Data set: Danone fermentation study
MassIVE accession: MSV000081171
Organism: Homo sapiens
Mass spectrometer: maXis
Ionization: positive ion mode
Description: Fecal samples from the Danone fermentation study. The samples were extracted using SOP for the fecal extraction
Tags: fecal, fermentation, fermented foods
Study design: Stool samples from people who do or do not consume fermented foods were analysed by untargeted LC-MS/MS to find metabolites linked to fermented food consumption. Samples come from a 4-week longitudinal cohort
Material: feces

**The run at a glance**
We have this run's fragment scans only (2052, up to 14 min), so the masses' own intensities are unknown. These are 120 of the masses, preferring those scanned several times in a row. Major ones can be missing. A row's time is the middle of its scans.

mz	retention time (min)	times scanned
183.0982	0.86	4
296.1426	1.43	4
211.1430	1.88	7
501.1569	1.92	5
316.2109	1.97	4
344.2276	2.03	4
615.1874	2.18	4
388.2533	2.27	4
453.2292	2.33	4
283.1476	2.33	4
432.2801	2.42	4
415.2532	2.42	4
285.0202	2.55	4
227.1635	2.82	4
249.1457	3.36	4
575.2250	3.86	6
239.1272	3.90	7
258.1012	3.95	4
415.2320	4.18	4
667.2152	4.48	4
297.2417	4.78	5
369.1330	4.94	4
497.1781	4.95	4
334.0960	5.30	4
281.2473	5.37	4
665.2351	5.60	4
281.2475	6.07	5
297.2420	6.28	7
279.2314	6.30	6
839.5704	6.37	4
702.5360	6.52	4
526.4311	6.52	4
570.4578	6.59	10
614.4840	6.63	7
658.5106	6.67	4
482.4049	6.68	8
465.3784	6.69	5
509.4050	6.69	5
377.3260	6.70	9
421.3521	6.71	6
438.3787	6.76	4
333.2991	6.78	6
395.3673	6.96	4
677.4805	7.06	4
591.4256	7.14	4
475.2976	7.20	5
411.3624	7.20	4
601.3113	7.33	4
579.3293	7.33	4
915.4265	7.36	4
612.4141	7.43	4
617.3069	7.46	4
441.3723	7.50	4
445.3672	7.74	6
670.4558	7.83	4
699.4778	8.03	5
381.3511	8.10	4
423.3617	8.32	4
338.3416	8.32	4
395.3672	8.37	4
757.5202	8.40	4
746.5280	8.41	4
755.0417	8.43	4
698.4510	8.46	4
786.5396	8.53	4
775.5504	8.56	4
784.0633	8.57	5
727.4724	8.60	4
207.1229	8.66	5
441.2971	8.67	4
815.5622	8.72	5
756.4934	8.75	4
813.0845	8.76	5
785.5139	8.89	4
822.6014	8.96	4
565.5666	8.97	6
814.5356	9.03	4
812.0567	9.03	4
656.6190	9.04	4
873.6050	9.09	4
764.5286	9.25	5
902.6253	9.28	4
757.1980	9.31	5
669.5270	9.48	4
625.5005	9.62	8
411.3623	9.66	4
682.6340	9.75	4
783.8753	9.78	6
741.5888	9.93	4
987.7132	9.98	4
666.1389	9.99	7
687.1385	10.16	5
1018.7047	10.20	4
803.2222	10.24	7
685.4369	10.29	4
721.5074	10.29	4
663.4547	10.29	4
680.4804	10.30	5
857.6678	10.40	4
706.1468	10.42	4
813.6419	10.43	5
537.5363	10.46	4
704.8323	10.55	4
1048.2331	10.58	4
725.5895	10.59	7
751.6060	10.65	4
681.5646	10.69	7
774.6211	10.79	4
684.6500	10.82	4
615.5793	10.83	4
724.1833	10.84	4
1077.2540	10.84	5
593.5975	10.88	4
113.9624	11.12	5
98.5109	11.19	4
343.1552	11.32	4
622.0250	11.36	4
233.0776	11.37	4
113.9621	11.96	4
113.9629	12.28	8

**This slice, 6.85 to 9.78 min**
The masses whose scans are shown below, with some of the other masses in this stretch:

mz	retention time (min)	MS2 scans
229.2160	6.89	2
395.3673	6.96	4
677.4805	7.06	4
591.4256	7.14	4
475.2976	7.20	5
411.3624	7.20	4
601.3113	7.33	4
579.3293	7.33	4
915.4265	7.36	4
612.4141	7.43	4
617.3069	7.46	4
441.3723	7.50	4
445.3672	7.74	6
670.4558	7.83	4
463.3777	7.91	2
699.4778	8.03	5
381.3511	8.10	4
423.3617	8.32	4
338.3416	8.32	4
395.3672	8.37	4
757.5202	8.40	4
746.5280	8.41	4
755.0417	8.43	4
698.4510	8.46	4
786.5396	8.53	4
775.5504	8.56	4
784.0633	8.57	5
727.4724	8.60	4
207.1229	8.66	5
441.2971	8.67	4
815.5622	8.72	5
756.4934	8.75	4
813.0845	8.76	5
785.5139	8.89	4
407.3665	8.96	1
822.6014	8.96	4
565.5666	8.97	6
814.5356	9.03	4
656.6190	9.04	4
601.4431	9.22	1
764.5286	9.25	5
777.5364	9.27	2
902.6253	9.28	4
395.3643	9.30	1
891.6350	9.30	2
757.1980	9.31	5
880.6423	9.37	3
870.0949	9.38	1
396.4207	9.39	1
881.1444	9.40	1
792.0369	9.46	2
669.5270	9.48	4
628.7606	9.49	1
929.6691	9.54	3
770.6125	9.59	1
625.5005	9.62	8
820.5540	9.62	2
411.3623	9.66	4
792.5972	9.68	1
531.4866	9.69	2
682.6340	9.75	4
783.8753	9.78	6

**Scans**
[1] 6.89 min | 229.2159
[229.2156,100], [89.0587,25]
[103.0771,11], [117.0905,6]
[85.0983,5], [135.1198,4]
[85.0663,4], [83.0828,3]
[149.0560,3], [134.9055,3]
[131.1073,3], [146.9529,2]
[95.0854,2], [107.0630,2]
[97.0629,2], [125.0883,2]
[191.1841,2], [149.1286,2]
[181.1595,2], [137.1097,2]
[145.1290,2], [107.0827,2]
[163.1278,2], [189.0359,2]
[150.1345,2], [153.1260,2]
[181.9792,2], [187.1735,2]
Ion C14H29O2+, likely [M+H]+ of C14H28O2; structure open. (p = 0.93). Likely class: Fatty Acyls.
Peak formulas, by exact mass: 95.0854: C7H11+; 117.0905: C6H13O2+ loss of C8H16; 131.1073: C7H15O2+ loss of C7H14; 181.1595: C12H21O+; 229.2156: C14H29O2+ (precursor)
Candidates for C14H28O2 [M+H]+, with the chance of each: Ethyl dodecanoate, CCCCCCCCCCCC(=O)OCC (24%); Myristic acid, CCCCCCCCCCCCCC(=O)O (5%); Methyl tridecanoate, CCCCCCCCCCCCC(=O)OC (4%); none of these (67%)

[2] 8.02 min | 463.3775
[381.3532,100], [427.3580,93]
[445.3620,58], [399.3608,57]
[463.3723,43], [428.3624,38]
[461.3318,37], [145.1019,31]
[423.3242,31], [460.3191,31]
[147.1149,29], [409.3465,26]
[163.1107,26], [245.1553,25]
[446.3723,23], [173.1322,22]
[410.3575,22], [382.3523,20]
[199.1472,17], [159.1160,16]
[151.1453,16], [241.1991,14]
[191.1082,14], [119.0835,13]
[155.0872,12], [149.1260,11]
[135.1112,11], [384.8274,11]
Composition C29H51O4+; not identified further. (p = 0.98). Likely class: Steroids and steroid derivatives.
Peak formulas, by exact mass: 145.1019: C11H13+; 159.1160: C12H15+; 163.1107: C11H15O+; 173.1322: C13H17+; 199.1472: C15H19+; 381.3532: C28H45+; 399.3608: C28H47O+ loss of CH2O2 + H2O; 409.3465: C29H45O+ loss of 3 H2O; 427.3580: C29H47O2+ loss of 2 H2O; 446.3723: C29H50O3+•; 463.3723: C29H51O4+ (precursor)

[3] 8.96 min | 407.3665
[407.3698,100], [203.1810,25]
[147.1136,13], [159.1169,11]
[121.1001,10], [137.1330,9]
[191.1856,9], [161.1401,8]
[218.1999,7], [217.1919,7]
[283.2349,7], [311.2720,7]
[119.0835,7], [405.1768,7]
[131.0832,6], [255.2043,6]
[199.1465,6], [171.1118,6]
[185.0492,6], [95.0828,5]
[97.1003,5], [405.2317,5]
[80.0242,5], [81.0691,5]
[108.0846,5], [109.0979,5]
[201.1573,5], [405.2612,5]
Small ions: 161.1401 C6H17N4O+, 159.1169 C12H15+, 137.1330 C10H17+, 121.1001 C9H13+, 97.1003 C7H13+, 81.0691 C6H9+. No confident formula. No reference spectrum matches.

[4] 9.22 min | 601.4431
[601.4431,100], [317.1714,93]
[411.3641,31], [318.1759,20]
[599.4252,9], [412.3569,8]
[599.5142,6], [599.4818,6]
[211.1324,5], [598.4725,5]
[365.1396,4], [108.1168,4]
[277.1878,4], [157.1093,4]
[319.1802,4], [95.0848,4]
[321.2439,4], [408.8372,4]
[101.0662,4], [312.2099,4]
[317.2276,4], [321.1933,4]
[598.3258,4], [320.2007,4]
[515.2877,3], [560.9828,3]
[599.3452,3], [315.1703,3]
Ion formula probably C37H61O6+. A better scan would help confirm this.

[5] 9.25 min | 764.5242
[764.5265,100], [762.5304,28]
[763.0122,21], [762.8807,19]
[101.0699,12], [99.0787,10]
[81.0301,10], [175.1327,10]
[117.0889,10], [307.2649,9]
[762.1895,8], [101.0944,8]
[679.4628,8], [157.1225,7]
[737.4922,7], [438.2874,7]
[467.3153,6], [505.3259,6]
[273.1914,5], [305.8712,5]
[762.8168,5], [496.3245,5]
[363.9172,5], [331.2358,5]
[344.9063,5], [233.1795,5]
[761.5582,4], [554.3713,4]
Ion formula probably C43H75NO8P+. A better scan would help confirm this.

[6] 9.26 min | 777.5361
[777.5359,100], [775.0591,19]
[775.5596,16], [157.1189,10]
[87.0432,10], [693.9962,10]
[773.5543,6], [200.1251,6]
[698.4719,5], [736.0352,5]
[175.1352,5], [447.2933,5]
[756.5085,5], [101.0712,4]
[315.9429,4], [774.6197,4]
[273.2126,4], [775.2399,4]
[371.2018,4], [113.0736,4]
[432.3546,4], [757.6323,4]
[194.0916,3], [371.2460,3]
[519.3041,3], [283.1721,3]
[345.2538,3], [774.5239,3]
Small ions: 101.0712 C4H9N2O+, 87.0432 C4H7O2+. No confident formula. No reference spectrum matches.

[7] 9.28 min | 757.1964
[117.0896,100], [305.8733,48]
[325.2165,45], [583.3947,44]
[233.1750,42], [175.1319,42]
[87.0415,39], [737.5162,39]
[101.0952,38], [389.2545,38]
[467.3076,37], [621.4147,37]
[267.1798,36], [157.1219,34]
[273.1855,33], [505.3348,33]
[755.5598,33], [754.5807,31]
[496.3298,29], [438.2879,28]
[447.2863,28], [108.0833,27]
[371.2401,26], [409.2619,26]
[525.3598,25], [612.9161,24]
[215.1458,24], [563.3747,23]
No confident formula. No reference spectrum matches.

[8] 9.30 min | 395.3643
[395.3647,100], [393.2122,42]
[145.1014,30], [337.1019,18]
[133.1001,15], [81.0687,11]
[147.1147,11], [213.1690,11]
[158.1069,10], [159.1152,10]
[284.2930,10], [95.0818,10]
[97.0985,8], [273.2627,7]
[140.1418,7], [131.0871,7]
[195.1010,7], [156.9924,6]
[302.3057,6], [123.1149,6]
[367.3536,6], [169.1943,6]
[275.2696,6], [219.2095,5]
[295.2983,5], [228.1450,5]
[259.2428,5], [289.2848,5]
Ion formula probably C29H47+. A better scan would help confirm this.

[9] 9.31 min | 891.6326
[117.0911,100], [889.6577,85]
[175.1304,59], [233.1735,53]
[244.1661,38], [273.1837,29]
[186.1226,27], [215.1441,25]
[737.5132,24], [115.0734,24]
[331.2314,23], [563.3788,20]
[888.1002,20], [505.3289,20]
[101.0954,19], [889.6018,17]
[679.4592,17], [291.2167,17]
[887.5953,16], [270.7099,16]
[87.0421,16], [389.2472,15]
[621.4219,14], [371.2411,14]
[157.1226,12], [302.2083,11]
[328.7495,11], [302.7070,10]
Small ions: 157.1226 C9H17O2+, 117.0911 C6H13O2+. No confident formula. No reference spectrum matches.

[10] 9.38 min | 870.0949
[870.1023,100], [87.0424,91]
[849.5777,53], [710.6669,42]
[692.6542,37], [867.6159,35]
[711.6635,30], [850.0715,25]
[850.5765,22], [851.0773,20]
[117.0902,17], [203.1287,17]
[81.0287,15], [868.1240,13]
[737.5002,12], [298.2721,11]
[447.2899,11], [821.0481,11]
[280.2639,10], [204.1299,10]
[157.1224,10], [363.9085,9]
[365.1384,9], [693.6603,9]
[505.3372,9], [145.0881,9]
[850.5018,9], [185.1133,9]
Small ions: 157.1224 C9H17O2+. No confident formula. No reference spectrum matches.

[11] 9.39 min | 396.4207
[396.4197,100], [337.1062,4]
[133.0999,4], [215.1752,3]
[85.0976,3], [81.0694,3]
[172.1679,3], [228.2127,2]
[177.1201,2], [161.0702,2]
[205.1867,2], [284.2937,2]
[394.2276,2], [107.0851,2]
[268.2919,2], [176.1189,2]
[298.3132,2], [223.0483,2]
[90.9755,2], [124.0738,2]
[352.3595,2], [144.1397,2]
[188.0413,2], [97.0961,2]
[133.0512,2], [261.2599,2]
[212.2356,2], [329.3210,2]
Ion formula probably C26H54NO+. A better scan would help confirm this.

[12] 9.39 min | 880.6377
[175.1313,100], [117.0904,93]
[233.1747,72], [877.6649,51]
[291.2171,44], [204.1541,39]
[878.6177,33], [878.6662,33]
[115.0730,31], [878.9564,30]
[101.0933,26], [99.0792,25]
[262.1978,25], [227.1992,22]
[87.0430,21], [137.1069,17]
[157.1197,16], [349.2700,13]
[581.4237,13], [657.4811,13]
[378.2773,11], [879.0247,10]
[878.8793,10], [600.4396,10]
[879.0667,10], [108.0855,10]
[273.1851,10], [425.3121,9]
Small ions: 137.1069 C8H13N2+, 87.0430 C4H7O2+. No confident formula. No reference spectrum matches.

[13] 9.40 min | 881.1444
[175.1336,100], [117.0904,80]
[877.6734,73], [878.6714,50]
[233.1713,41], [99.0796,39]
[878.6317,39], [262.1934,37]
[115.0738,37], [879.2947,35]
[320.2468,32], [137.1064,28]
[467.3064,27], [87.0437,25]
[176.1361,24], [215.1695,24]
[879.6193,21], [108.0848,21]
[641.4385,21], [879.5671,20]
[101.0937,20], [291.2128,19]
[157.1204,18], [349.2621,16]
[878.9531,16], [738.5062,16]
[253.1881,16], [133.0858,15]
Small ions: 137.1064 C8H13N2+, 87.0437 C4H7O2+. No confident formula. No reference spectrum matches.

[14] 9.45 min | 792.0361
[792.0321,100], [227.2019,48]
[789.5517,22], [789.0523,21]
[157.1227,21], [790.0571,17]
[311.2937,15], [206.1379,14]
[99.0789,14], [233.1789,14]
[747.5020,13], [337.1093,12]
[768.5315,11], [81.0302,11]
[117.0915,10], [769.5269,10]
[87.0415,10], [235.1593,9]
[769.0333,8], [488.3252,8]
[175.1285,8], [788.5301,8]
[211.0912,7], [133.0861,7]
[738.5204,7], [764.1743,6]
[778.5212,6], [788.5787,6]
Small ions: 157.1227 C9H17O2+, 133.0861 C6H13O3+, 117.0915 C6H13O2+. No confident formula. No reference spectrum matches.

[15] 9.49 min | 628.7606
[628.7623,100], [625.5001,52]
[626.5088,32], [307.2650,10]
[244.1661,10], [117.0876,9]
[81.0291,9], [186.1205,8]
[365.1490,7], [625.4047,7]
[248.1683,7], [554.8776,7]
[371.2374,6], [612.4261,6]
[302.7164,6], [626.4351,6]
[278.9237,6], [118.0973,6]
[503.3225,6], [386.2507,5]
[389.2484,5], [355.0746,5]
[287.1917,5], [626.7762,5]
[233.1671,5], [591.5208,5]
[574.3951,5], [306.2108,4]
Likely inorganic or metal-containing ion. A better scan would help confirm this. (p = 0.77)

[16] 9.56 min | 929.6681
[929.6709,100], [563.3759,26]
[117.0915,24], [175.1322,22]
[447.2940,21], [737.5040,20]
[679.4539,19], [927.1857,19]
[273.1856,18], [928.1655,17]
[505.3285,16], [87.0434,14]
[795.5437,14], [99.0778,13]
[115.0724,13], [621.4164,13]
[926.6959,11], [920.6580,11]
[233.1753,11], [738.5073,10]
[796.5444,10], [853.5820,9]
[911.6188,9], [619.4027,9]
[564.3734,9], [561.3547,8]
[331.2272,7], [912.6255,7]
Small ions: 117.0915 C6H13O2+, 87.0434 C4H7O2+. No confident formula. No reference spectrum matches.

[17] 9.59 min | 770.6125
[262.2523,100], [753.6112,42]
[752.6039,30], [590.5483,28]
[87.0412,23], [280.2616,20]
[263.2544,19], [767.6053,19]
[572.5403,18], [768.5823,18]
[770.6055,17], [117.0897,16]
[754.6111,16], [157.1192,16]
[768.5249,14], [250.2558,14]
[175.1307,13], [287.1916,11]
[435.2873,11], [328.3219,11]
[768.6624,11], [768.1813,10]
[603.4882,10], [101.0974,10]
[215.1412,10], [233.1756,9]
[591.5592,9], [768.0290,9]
Ion C44H84NO9+, likely [M+H]+ of C44H83NO9; structure open. A better scan would help confirm this. (p = 0.81).
Peak formulas, by exact mass: 233.1756: C12H25O4+; 262.2523: C18H32N+; 280.2616: C18H34NO+; 328.3219: C20H42NO2+; 572.5403: C38H70NO2+ loss of C6H14O7; 590.5483: C38H72NO3+ loss of C6H12O6; 752.6039: C44H82NO8+ loss of H2O; 753.6112: C44H83NO8+•; 770.6055: C44H84NO9+ (precursor)

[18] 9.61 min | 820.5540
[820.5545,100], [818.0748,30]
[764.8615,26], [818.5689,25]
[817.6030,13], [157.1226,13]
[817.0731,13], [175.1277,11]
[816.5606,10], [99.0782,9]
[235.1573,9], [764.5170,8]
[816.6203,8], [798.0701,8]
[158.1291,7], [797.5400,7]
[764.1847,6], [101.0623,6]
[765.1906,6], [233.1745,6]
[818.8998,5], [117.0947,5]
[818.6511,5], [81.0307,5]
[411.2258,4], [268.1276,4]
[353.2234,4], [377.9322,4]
Small ions: 157.1226 C9H17O2+. No confident formula. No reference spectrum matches.

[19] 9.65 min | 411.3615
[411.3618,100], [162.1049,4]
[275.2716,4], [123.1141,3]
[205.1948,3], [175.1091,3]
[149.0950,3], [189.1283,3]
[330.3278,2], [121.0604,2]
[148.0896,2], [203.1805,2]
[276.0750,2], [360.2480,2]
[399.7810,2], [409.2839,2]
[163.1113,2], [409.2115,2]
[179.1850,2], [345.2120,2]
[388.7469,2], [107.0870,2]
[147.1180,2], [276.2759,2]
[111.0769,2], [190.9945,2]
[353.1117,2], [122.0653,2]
Composition C29H47O+; not identified further. A better scan would help confirm this.

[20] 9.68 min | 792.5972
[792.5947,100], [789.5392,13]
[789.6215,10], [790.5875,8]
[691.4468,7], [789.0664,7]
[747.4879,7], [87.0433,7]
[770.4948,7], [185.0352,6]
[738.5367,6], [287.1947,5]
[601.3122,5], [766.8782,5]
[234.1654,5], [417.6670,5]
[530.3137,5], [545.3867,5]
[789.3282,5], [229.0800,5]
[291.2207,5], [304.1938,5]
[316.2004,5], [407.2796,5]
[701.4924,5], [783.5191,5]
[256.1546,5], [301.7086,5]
Ion formula probably C44H83NNaO9+. This ion alone may not settle the call.

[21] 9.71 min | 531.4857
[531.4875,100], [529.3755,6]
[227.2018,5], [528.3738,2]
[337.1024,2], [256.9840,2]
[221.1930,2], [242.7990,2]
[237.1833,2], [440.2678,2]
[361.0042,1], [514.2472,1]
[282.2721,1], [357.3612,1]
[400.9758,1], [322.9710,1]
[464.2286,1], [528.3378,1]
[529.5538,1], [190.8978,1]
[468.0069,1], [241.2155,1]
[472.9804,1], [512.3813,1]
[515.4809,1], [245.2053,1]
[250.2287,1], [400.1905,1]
Ion formula probably C32H64N2NaO2+. This ion alone may not settle the call.

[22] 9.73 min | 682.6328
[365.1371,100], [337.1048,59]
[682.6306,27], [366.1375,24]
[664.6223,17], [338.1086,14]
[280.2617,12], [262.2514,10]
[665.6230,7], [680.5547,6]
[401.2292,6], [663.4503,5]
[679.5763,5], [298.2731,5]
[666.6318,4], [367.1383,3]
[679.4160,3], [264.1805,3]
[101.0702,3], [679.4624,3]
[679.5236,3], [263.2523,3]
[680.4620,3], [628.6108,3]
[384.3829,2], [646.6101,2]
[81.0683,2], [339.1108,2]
Composition C42H84NO5+; not identified further.

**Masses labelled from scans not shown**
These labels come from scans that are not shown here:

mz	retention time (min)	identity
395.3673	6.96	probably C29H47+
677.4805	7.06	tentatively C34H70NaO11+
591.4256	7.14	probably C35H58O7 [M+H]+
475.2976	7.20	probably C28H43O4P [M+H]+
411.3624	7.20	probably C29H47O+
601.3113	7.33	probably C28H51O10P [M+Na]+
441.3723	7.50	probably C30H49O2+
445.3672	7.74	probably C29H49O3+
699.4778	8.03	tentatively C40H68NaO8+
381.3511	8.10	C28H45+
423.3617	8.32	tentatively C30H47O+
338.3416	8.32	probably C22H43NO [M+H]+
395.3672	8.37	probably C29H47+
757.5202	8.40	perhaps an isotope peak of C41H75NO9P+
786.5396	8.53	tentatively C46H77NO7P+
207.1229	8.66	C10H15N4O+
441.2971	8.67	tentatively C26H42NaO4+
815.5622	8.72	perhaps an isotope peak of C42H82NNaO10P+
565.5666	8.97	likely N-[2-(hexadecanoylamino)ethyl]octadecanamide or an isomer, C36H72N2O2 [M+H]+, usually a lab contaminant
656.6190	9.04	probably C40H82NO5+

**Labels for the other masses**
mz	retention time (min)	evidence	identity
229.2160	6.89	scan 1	probably C14H28O2 [M+H]+
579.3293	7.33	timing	probably [M+H]+ of the molecule that gives 601.3113 (C28H51O10P)
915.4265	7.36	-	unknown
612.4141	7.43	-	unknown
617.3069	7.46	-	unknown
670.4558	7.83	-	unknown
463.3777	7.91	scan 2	C29H51O4+
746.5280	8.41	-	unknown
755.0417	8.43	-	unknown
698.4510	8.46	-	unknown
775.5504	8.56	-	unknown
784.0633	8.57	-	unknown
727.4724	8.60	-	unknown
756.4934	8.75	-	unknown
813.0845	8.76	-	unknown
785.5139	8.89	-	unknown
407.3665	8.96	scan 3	unknown
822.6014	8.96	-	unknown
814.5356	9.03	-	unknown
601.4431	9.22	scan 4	tentatively C37H61O6+
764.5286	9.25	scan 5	tentatively C43H75NO8P+
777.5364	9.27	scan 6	unknown
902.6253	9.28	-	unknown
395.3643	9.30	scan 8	tentatively C29H47+
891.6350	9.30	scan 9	unknown
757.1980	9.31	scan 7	unknown
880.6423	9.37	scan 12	unknown
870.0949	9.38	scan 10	unknown
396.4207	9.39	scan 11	tentatively C26H54NO+
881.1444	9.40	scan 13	unknown
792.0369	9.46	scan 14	unknown
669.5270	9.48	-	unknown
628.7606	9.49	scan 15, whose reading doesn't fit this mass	unknown
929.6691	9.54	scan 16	unknown
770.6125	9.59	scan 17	probably C44H83NO9 [M+H]+
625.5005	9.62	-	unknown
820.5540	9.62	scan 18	unknown
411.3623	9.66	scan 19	probably C29H47O+
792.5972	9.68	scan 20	tentatively C44H83NNaO9+
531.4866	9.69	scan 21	tentatively C32H64N2NaO2+
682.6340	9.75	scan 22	probably C42H84NO5+
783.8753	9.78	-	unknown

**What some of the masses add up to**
- At 7.33 min, 2 masses probably come from one molecule, C28H51O10P: 601.3113 [M+Na]+ and 579.3293 [M+H]+.